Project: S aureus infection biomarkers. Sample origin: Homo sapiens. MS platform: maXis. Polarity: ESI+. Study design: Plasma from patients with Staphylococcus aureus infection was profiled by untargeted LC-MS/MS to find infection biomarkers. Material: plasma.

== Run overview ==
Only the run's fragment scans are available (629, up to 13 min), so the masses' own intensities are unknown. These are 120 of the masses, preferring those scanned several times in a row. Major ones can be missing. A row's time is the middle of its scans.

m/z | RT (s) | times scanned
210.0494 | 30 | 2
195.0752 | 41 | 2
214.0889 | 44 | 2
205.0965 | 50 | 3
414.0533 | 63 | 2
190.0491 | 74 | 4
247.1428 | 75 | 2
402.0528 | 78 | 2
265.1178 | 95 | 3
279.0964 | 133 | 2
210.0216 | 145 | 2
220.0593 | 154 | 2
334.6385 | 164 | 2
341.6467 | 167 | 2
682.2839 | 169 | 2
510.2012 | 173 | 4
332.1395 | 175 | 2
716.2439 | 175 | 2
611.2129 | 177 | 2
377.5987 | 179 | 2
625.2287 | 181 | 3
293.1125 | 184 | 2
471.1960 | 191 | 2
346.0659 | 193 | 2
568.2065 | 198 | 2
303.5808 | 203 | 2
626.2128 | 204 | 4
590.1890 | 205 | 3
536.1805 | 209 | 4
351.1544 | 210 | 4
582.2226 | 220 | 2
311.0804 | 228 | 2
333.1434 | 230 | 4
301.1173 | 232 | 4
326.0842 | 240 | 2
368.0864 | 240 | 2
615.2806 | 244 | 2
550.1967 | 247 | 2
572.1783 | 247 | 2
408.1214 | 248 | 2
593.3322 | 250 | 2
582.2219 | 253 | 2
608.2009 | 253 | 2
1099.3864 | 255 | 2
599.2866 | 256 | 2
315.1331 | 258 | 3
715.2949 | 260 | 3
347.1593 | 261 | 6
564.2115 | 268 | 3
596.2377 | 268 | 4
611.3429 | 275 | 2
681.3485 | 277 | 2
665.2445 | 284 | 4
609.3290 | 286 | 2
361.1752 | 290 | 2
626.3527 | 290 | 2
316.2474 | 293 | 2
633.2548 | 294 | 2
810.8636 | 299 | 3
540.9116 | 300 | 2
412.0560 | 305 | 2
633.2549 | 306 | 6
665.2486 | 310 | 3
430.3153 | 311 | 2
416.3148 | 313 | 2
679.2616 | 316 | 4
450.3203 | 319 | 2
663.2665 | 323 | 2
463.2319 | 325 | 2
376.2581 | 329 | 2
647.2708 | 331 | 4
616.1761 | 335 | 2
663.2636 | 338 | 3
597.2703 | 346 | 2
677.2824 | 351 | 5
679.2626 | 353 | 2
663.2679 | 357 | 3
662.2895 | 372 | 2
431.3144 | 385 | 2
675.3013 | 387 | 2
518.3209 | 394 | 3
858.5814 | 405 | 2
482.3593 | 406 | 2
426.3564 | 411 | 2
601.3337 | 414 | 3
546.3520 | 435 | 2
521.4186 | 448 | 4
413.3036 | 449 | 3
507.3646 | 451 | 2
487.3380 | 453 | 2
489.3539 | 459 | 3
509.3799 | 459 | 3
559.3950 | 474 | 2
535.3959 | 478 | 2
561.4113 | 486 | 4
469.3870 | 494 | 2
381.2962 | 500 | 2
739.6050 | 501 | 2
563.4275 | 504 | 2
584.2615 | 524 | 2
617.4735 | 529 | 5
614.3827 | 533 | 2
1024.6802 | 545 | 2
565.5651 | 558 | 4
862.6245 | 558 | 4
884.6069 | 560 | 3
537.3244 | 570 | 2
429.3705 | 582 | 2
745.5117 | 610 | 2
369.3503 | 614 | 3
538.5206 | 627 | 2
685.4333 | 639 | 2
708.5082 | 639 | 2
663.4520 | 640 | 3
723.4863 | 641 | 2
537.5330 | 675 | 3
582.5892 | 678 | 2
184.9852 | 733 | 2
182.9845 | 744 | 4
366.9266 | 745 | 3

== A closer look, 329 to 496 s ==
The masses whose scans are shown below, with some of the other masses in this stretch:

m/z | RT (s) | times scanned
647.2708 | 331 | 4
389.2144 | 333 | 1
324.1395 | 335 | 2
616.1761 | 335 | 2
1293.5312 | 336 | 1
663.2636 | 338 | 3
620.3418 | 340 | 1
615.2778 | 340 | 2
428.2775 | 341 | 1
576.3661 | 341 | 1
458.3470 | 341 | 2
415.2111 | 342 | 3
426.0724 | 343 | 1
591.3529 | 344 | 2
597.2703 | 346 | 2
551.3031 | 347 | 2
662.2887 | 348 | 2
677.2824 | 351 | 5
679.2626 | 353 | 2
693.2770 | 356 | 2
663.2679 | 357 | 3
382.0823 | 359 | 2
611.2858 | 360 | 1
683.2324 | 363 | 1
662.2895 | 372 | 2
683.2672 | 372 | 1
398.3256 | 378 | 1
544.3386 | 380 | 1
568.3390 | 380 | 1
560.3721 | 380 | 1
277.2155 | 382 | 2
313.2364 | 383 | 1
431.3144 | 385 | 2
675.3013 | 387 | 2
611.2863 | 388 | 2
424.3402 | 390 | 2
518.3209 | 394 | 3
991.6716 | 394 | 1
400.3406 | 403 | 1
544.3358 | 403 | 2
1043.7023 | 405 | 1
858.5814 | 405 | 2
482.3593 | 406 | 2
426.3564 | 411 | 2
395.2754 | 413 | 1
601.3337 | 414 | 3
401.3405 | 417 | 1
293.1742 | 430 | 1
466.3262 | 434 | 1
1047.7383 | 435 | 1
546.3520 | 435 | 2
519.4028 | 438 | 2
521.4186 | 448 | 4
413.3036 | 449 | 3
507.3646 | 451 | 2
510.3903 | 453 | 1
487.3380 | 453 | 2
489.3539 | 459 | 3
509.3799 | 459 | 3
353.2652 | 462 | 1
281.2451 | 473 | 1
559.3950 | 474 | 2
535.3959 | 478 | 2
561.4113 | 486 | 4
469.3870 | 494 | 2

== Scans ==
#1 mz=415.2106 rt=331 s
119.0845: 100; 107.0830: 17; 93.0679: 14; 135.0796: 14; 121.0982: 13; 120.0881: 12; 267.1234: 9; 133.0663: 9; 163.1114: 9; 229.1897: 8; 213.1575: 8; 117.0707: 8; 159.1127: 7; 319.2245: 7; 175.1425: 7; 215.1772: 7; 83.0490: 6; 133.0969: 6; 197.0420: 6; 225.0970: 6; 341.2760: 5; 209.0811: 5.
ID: Composition C24H31O6+; not identified further.
Chance of each structure: 0.13 Gelomulide O, CC(=O)OC1CC(OC(C)=O)C2(C)C(CCC34OC3C3=C(C)C(=O)OC3CC42)C1(C)C as [M+H-H2O]+; 0.08 CCc1ccc(C2OC3COC(c4ccc(CC)cc4)OC3C(C(O)CO)O2)cc1 as [M+H]+; 0.07 Dimethyldibenzylidene sorbitol, Cc1ccc(C2OC3COC(c4ccc(C)c(C)c4)OC3C(C(O)CO)O2)cc1C as [M+H]+; 0.72 something else
Peak assignments: 215.1772: C16H23+; 209.0811: C11H13O4+; 163.1114: C11H15O+; 135.0796: C9H11O+; 119.0845: C9H11+; 83.0490: C5H7O+

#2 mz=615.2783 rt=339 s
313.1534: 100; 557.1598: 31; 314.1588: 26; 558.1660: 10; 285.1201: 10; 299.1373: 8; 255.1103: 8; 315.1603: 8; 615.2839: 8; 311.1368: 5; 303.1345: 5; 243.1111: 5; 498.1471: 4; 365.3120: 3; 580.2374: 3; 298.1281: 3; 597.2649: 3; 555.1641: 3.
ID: Tentative composition C34H39N4O7+.
Peak assignments: 615.2839: precursor; 313.1534: C18H21N2O3+; 311.1368: C18H19N2O3+; 299.1373: C17H19N2O3+; 255.1103: C15H15N2O2+; 243.1111: C14H15N2O2+

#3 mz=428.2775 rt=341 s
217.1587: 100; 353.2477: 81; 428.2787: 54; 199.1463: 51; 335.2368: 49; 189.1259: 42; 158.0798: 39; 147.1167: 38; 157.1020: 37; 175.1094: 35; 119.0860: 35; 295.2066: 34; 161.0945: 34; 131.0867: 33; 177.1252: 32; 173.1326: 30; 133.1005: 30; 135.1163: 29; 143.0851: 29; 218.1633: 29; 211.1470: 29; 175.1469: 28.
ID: Composition C26H38NO4+; not identified further. Class: Steroids and steroid derivatives.
Chance of each structure: 0.09 CC(CCC(=O)NCC(=O)O)C1CCC2C3C=CC4=CC(=O)CCC4(C)C3CCC12C as [M+H]+ (in silico); 0.03 CC(CCC(=O)NCC(=O)O)C1CCC2C3C(O)C(O)C4CC(=O)CCC4(C)C3CCC12C as [M+H-2H2O]+ (in silico); 0.88 something else
Peak assignments: 428.2787: precursor; 353.2477: C24H33O2+ (C2H5NO2 lost); 335.2368: C24H31O+ (C2H7NO3 lost); 217.1587: C15H21O+; 211.1470: C16H19+; 199.1463: C15H19+; 189.1259: C13H17O+; 175.1469: C13H19+; 173.1326: C13H17+; 161.0945: C11H13O+; 158.0798: C7H12NO3+; 147.1167: C11H15+; 143.0851: C11H11+; 135.1163: C10H15+; 133.1005: C10H13+; 119.0860: C9H11+

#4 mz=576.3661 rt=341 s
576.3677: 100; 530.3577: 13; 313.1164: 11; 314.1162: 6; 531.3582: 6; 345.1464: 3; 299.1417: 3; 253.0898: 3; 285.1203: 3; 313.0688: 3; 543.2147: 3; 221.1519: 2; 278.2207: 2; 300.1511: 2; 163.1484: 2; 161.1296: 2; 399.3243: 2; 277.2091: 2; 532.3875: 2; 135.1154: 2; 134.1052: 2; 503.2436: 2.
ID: Mass differences fit CH2O2 to 530.3577. By mass alone: 135.1154 C10H15+.

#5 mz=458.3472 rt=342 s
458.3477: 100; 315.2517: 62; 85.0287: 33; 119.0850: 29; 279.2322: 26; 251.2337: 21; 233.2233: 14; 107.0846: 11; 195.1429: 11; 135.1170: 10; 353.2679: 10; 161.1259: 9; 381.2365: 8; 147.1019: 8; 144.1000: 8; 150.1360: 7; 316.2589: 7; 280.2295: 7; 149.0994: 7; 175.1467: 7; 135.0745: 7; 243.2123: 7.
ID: [M+H]+ of CAR 18:1;O2, C25H47NO6 (rule-based lipid annotation).
Peak assignments: 458.3477: precursor; 353.2679: C21H37O4+; 315.2517: C18H35O4+; 279.2322: C18H31O2+; 175.1467: C13H19+; 147.1019: C7H15O3+; 135.1170: C10H15+; 119.0850: C9H11+; 107.0846: C8H11+; 85.0287: C4H5O2+

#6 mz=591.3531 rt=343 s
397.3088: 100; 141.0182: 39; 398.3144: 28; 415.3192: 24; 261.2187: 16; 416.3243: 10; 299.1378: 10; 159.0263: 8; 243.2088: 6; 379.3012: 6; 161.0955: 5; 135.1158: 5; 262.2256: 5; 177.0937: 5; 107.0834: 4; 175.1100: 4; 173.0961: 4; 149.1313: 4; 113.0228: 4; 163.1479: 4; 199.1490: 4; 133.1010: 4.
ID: Tentative composition C33H51O9+.
Peak assignments: 415.3192: C27H43O3+; 397.3088: C27H41O2+; 261.2187: C18H29O+; 243.2088: C18H27+; 175.1100: C12H15O+; 173.0961: C12H13O+; 161.0955: C11H13O+; 141.0182: C6H5O4+; 135.1158: C10H15+

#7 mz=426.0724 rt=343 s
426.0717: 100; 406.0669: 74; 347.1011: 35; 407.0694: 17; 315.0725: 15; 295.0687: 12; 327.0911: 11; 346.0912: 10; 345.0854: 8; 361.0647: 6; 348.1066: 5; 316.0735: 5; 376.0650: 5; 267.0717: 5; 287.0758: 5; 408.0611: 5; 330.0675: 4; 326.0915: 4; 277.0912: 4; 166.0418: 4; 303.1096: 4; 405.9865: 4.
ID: [M+H]+ of C18H14F3N3O4S; best candidate, uncertain: COC(=O)c1ccc(-c2cc(C(F)(F)F)nn2-c2ccc(S(N)(=O)=O)cc2)cc1. Class: Azoles.
Chance of each structure for C18H14F3N3O4S [M+H]+: 0.54 COC(=O)c1ccc(-c2cc(C(F)(F)F)nn2-c2ccc(S(N)(=O)=O)cc2)cc1; 0.46 something else
Peak assignments: 426.0717: precursor; 408.0611: C18H13F3N3O3S+ (H2O lost); 406.0669: C18H14F2N3O4S+ (HF lost); 361.0647: C17H14FN2O4S+ (CHF2N lost); 346.0912: C18H13F3N2O2+•; 345.0854: C18H15F2N2OS+ (FNO3 lost); 327.0911: C18H13F2N2O2+ (H2FNO2S lost); 315.0725: C17H10F3N2O+; 303.1096: C17H14F3N2+

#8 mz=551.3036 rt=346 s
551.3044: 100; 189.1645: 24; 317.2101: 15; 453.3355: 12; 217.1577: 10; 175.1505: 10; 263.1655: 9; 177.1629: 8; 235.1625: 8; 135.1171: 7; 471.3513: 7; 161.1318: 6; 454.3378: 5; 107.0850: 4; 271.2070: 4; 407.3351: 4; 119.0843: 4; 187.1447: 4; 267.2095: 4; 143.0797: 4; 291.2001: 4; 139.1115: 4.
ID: Likely formula C30H46O7S ([M+H]+, ion C30H47O7S+). Class: Prenol lipids.
Chance of each structure for C30H46O7S [M+H]+: 0.20 CC1(C(=O)O)CCC2(C)CCC3(C)C(=CC(=O)C4C5(C)CCC(OS(=O)(=O)O)C(C)(C)C5CCC43C)C2C1 (in silico); 0.80 something else
Peak assignments: 551.3044: precursor; 453.3355: C30H45O3+ (H2O4S lost); 317.2101: C20H29O3+; 271.2070: C16H31OS+; 267.2095: C20H27+; 263.1655: C13H27O3S+; 217.1577: C15H21O+; 177.1629: C13H21+; 175.1505: C10H23S+; 161.1318: C12H17+; 139.1115: C9H15O+; 135.1171: C10H15+; 119.0843: C9H11+; 107.0850: C8H11+

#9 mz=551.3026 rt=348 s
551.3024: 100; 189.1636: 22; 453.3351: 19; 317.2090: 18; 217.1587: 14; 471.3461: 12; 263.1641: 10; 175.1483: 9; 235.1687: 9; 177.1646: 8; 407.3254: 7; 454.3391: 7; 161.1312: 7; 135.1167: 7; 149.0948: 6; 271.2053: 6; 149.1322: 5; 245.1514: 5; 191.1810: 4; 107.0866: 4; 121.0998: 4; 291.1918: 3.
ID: Likely formula C30H46O7S ([M+H]+, ion C30H47O7S+).
Chance of each structure for C30H46O7S [M+H]+: 0.20 CC1(C(=O)O)CCC2(C)CCC3(C)C(=CC(=O)C4C5(C)CCC(OS(=O)(=O)O)C(C)(C)C5CCC43C)C2C1 (in silico); 0.80 something else
Peak assignments: 551.3024: precursor; 471.3461: C30H47O4+ (SO3 lost); 453.3351: C30H45O3+ (H2O4S lost); 317.2090: C20H29O3+; 271.2053: C19H27O+; 263.1641: C16H23O3+; 245.1514: C16H21O2+; 235.1687: C15H23O2+; 217.1587: C15H21O+; 189.1636: C14H21+; 175.1483: C13H19+; 161.1312: C12H17+; 149.1322: C11H17+; 149.0948: C10H13O+; 135.1167: C10H15+; 121.0998: C9H13+

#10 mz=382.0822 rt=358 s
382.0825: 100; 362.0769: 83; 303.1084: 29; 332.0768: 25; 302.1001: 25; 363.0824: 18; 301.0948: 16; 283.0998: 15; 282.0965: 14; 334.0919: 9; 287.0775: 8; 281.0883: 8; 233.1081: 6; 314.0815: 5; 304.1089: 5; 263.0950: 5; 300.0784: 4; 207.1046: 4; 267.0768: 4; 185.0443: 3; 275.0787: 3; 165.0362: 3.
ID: Neutral formula C17H14F3N3O2S ([M+H]+); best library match celecoxib, SMILES c1c(C(F)(F)F)nn(-c2ccc(S(N)(=O)=O)cc2)c1-c1ccc(C)cc1.
Peak assignments: 382.0825: precursor; 362.0769: C17H14F2N3O2S+ (HF lost); 334.0919: C17H13F3N2O2+•; 303.1084: C17H14F3N2+ (piece *c1ccc(-n2nc(C(F)(F)F)cc2-c2ccc(C)cc2)cc1); 302.1001: C17H13F3N2+•; 301.0948: C17H12F3N2+ (piece *c1ccc(-n2nc(C(F)(F)F)cc2-c2ccc(C)cc2)cc1); 287.0775: C16H10F3N2+ (CH5NO2S lost); 283.0998: C17H14FNO2+•; 275.0787: C15H10F3N2+; 233.1081: C13H14FN2O+

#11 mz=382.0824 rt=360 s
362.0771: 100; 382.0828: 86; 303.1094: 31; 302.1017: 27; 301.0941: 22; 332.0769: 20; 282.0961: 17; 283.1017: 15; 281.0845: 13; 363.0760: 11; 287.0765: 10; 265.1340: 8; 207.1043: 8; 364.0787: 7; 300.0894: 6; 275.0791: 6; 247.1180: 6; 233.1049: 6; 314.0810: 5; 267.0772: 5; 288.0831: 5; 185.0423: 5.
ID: C17H14F3N3O2S, seen as [M+H]+. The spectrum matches celecoxib, Cc1ccc(-c2cc(C(F)(F)F)nn2-c2ccc(S(N)(=O)=O)cc2)cc1 (MSI level 2). Belongs to Organoheterocyclic compounds > Azoles.
Peak assignments: 382.0828: precursor; 362.0771: C17H14F2N3O2S+ (HF lost); 303.1094: C17H14F3N2+ (piece *c1ccc(-n2nc(C(F)(F)F)cc2-c2ccc(C)cc2)cc1); 302.1017: C17H13F3N2+•; 301.0941: C17H12F3N2+ (piece *c1ccc(-n2nc(C(F)(F)F)cc2-c2ccc(C)cc2)cc1); 283.1017: C17H13F2N2+ (H2FNO2S lost); 281.0845: C17H12FNO2+•; 275.0791: C15H10F3N2+; 233.1049: C16H13N2+

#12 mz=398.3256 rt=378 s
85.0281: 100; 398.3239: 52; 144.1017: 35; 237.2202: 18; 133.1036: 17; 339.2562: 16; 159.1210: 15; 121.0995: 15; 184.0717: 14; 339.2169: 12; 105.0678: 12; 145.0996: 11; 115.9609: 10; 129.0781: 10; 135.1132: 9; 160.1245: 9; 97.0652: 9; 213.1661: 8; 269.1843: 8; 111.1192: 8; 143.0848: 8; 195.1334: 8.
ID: Composition C23H44NO4+; not identified further. Class: Fatty Acyls.
Peak assignments: 398.3239: precursor; 237.2202: C16H29O+; 145.0996: C11H13+; 144.1017: C7H14NO2+; 143.0848: C11H11+; 97.0652: C6H9O+; 85.0281: C4H5O2+

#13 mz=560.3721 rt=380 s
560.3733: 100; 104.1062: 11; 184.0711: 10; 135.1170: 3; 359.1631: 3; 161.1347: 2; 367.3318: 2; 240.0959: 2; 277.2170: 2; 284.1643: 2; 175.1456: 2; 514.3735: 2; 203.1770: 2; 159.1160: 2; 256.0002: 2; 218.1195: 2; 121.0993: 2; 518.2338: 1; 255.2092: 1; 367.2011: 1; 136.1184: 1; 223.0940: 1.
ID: Level 3: LPC 21:3 | C29H54NO7P | [M+H]+.
Peak assignments: 560.3733: precursor; 284.1643: C18H22NO2+; 255.2092: C19H27+; 159.1160: C12H15+; 135.1170: C10H15+; 104.1062: C5H14NO+

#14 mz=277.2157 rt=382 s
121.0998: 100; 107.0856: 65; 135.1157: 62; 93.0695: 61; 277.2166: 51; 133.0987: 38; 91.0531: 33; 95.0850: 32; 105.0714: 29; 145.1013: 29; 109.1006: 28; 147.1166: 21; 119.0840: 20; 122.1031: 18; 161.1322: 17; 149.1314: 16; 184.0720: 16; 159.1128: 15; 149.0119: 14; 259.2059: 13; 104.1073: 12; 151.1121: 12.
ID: Composition C18H29O2+; not identified further. Class: Fatty Acyls.
Peak assignments: 277.2166: precursor; 259.2059: C18H27O+ (H2O lost); 161.1322: C12H17+; 151.1121: C10H15O+; 149.1314: C11H17+; 147.1166: C11H15+; 145.1013: C11H13+; 135.1157: C10H15+; 121.0998: C9H13+; 119.0840: C9H11+; 109.1006: C8H13+; 107.0856: C8H11+; 95.0850: C7H11+; 93.0695: C7H9+; 91.0531: C7H7+

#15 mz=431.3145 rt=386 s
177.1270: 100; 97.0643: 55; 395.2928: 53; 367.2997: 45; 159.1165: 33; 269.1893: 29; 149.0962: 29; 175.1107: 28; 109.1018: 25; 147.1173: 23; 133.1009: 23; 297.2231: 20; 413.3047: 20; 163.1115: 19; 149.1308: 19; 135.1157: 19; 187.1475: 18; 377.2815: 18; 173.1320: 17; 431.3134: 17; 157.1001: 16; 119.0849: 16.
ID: Likely CC(CCCC(C)C1CCC2C3C(O)CC4=CC(=O)CCC4(C)C3CCC12C)C(=O)O (C27H42O4, [M+H]+).
Chance of each structure for C27H42O4 [M+H]+: 0.83 CC(CCCC(C)C1CCC2C3C(O)CC4=CC(=O)CCC4(C)C3CCC12C)C(=O)O; 0.07 CC(CCCC(C)C1CCC2C3CCC4=CC(=O)C(O)CC4(C)C3CCC12C)C(=O)O; 0.10 something else
Peak assignments: 431.3134: precursor; 413.3047: C27H41O3+ (H2O lost); 395.2928: C27H39O2+ (2 H2O lost); 377.2815: C27H37O+ (3 H2O lost); 367.2997: C26H39O+ (CH2O2 + H2O lost); 269.1893: C19H25O+; 187.1475: C14H19+; 177.1270: C12H17O+; 175.1107: C12H15O+; 173.1320: C13H17+; 163.1115: C11H15O+; 159.1165: C12H15+; 157.1001: C12H13+; 149.0962: C10H13O+; 135.1157: C10H15+; 133.1009: C10H13+; 119.0849: C9H11+; 97.0643: C6H9O+

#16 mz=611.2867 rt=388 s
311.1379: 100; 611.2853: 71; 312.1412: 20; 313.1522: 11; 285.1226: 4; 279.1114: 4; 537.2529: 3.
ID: Likely formula C35H38N4O6 ([M+H]+, ion C35H39N4O6+). Class: Tetrapyrroles and derivatives.
Peak assignments: 611.2853: precursor; 313.1522: C18H21N2O3+; 311.1379: C18H19N2O3+

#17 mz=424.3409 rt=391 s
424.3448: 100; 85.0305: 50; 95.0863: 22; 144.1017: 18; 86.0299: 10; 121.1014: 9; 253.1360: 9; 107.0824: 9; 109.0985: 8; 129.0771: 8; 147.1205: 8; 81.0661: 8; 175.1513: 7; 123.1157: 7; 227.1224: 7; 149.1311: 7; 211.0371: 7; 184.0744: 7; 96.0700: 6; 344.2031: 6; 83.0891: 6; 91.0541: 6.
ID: By mass alone: 149.1311 C11H17+, 144.1017 C7H14NO2+, 123.1157 C9H15+, 121.1014 C9H13+, 91.0541 C7H7+.

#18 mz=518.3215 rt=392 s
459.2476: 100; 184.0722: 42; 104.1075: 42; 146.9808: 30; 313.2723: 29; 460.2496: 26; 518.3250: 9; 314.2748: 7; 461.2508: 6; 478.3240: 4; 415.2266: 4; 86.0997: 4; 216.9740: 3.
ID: C24H50NO7P, [M+Na]+: LPC 16:0 or an isomer (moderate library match). Belongs to lysophosphatidylcholine.
Peak assignments: 518.3250: precursor; 459.2476: C21H41NaO7P+ (C3H9N lost); 313.2723: C19H37O3+; 146.9808: C2H5NaO4P+; 104.1075: C5H14NO+

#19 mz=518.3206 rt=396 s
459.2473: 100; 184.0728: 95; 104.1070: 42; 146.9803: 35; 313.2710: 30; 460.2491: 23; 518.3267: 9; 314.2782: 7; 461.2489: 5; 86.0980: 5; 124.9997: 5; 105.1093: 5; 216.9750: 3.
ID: [M+Na]+ of C24H50NO7P. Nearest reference: LPC 16:0; the fit is partial.
Peak assignments: 459.2473: C21H41NaO7P+ (C3H9N lost); 313.2710: C19H37O3+; 146.9803: C2H5NaO4P+; 104.1070: C5H14NO+

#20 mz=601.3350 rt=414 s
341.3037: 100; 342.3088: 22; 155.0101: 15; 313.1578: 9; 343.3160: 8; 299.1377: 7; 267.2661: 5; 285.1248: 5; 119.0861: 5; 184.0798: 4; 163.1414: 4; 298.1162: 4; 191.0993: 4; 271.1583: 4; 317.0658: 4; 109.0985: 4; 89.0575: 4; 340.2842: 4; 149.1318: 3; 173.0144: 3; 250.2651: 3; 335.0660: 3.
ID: Likely the lipid LPI 18:0 (C27H53O12P, [M+H]+).
Peak assignments: 341.3037: C21H41O3+; 313.1578: C23H21O+; 299.1377: C15H24O4P+; 267.2661: C18H35O+; 155.0101: C3H8O5P+

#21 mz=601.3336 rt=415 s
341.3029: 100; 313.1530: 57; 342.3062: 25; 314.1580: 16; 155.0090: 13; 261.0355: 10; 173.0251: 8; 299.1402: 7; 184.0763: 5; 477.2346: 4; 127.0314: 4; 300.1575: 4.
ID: A weak lead: LPI 18:0, C27H53O12P, [M+H]+. A better scan would help confirm this.
Peak assignments: 341.3029: C21H41O3+; 261.0355: C6H14O9P+; 155.0090: C3H8O5P+

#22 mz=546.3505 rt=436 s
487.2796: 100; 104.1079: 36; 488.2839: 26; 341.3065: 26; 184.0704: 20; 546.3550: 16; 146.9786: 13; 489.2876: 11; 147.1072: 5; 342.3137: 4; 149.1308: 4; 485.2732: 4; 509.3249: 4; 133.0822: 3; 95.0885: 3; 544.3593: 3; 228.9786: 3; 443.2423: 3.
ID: A weak lead: LPC 18:0, C26H54NO7P, [M+Na]+.
Peak assignments: 546.3550: precursor; 487.2796: C23H45NaO7P+ (C3H9N lost); 341.3065: C24H39N+•

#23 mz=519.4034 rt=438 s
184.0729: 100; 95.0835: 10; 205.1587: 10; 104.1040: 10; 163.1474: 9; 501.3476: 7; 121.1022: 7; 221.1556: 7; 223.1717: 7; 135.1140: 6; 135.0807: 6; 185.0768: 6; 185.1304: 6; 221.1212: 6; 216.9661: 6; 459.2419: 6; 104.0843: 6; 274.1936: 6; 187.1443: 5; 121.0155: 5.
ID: By mass alone: 163.1474 C12H19+, 135.0807 C9H11O+.

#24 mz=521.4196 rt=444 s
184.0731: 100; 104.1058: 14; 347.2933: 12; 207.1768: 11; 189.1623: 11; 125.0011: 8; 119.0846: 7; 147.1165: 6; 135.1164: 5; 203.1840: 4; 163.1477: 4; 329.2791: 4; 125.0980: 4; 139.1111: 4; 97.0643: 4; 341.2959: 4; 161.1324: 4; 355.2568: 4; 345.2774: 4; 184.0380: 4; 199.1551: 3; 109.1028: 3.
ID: By mass alone: 147.1165 C11H15+, 119.0846 C9H11+, 104.1058 C5H14NO+.

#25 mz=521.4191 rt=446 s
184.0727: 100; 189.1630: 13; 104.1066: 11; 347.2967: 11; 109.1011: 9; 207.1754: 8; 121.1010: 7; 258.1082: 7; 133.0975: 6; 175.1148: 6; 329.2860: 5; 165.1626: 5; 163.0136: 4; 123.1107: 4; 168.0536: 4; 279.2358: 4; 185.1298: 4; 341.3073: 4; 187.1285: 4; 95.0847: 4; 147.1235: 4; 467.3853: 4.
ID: By mass alone: 121.1010 C9H13+, 109.1011 C8H13+, 104.1066 C5H14NO+.

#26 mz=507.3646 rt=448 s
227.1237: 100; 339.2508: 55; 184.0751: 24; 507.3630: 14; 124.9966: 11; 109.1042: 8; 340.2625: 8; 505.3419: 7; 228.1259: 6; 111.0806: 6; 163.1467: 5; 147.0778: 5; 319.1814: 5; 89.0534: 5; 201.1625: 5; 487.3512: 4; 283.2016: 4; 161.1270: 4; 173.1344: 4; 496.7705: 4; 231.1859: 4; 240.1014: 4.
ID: By mass alone: 163.1467 C12H19+, 111.0806 C7H11O+.

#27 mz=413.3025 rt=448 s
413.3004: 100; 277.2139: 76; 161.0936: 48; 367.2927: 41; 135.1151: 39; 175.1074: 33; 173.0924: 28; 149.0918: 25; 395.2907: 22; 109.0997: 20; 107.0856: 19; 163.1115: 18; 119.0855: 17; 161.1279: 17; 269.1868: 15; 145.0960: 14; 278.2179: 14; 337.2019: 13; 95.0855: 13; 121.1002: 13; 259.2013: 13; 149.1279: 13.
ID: Tentative composition C27H41O3+. A better scan would help confirm this.

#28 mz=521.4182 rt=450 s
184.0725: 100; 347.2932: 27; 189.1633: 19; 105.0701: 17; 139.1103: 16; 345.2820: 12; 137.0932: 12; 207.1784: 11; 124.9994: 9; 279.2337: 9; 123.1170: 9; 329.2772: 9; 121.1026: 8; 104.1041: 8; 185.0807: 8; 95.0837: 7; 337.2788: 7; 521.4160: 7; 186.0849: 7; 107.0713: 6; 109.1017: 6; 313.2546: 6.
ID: By mass alone: 123.1170 C9H15+, 109.1017 C8H13+, 105.0701 C8H9+.

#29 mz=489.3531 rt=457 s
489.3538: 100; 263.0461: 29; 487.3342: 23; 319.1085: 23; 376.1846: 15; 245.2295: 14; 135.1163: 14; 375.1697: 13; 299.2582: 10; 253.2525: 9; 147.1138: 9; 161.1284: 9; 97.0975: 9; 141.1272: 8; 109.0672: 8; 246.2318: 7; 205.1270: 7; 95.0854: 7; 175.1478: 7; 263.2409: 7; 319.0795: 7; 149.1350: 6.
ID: Tentative composition C30H49O5+. A better scan would help confirm this. Much of the strong signal is not assigned to this ion.

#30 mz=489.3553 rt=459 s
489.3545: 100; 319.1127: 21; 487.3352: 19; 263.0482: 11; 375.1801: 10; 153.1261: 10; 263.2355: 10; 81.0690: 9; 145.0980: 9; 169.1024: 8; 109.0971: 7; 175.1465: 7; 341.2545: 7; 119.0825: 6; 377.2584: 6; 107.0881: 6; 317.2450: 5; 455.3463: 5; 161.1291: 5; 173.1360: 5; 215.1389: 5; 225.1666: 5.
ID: Tentative composition C30H49O5+.

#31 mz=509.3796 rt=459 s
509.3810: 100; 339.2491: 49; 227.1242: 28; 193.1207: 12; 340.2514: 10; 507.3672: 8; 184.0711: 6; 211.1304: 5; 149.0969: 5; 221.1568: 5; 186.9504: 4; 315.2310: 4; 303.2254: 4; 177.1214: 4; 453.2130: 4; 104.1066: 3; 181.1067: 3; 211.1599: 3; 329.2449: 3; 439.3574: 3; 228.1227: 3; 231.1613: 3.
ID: By mass alone: 104.1066 C5H14NO+.

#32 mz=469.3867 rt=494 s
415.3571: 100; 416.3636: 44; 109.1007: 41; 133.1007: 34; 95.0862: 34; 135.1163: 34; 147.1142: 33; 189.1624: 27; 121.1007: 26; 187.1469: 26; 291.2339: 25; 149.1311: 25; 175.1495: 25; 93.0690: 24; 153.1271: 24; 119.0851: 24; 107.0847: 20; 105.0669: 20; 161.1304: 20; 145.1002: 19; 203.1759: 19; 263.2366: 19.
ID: Tentative composition C28H53O5+. A better scan would help confirm this.
Peak assignments: 416.3636: C28H48O2+•; 415.3571: C28H47O2+ (3 H2O lost); 263.2366: C18H31O+; 189.1624: C14H21+; 187.1469: C14H19+; 153.1271: C10H17O+; 149.1311: C11H17+; 145.1002: C11H13+; 135.1163: C10H15+; 133.1007: C10H13+; 121.1007: C9H13+; 119.0851: C9H11+; 109.1007: C8H13+; 107.0847: C8H11+; 93.0690: C7H9+

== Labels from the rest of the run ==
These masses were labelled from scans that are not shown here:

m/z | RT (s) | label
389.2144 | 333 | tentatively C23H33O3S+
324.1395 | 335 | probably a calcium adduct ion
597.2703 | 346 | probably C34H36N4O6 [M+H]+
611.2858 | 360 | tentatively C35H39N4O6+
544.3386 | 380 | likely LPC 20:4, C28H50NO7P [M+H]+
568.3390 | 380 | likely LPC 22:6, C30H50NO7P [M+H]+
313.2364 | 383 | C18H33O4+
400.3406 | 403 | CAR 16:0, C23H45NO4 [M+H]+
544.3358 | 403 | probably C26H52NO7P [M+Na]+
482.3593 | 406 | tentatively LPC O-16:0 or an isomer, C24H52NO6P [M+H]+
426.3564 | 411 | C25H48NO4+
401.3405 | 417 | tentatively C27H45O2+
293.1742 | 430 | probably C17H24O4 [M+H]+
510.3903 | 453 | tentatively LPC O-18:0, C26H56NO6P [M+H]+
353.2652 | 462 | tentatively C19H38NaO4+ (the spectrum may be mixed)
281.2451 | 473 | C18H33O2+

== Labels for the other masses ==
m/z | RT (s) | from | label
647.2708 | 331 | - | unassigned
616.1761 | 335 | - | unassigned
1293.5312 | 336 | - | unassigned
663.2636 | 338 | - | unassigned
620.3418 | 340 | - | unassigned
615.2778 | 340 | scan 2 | tentatively C34H39N4O7+
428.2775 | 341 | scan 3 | C26H38NO4+
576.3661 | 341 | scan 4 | unassigned
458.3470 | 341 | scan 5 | CAR 18:1;O2, C25H47NO6 [M+H]+
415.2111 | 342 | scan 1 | C24H31O6+
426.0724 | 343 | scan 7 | tentatively COC(=O)c1ccc(-c2cc(C(F)(F)F)nn2-c2ccc(S(N)(=O)=O)cc2)cc1, C18H14F3N3O4S [M+H]+
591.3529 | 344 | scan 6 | tentatively C33H51O9+
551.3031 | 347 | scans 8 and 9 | probably C30H46O7S [M+H]+
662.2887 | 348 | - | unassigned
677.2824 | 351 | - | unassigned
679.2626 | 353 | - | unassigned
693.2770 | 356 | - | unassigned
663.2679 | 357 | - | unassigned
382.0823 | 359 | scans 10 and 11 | putatively celecoxib, C17H14F3N3O2S [M+H]+
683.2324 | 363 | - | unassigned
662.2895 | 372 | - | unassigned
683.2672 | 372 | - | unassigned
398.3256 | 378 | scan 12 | C23H44NO4+
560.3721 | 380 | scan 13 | LPC 21:3, C29H54NO7P [M+H]+
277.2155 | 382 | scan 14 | C18H29O2+
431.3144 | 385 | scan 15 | likely CC(CCCC(C)C1CCC2C3C(O)CC4=CC(=O)CCC4(C)C3CCC12C)C(=O)O, C27H42O4 [M+H]+
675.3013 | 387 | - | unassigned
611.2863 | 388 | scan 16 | probably C35H38N4O6 [M+H]+
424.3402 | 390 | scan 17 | unassigned
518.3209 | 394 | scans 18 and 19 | tentatively LPC 16:0 or an isomer, C24H50NO7P [M+Na]+
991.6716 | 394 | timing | probably [2M+H]+ of the molecule that gives 518.3209 (tentatively LPC 16:0 or an isomer)
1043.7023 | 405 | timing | probably [2M+H]+ of the molecule that gives 544.3358 (C26H52NO7P)
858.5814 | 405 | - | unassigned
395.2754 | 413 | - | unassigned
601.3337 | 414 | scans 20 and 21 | likely LPI 18:0, C27H53O12P [M+H]+
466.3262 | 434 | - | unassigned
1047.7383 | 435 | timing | probably [2M+H]+ of the molecule that gives 546.3520 (tentatively LPC 18:0)
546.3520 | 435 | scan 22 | tentatively LPC 18:0, C26H54NO7P [M+Na]+
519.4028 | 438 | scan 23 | unassigned
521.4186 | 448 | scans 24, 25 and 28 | unassigned
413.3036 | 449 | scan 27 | tentatively C27H41O3+
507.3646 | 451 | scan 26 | unassigned
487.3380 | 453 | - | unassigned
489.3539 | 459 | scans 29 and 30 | tentatively C30H49O5+ (the spectrum may be mixed)
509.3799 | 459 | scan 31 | unassigned
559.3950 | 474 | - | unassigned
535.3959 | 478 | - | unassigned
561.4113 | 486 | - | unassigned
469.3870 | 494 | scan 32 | tentatively C28H53O5+

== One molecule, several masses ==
- At 394 s, 2 masses probably come from one molecule, tentatively LPC 16:0 or an isomer (C24H50NO7P): 518.3209 [M+Na]+ and 991.6716 [2M+H]+.
- At 403 s, 2 masses probably come from one molecule, C26H52NO7P: 544.3358 [M+Na]+ and 1043.7023 [2M+H]+.
- At 435 s, 2 masses probably come from one molecule, tentatively LPC 18:0 (C26H54NO7P): 546.3520 [M+Na]+ and 1047.7383 [2M+H]+.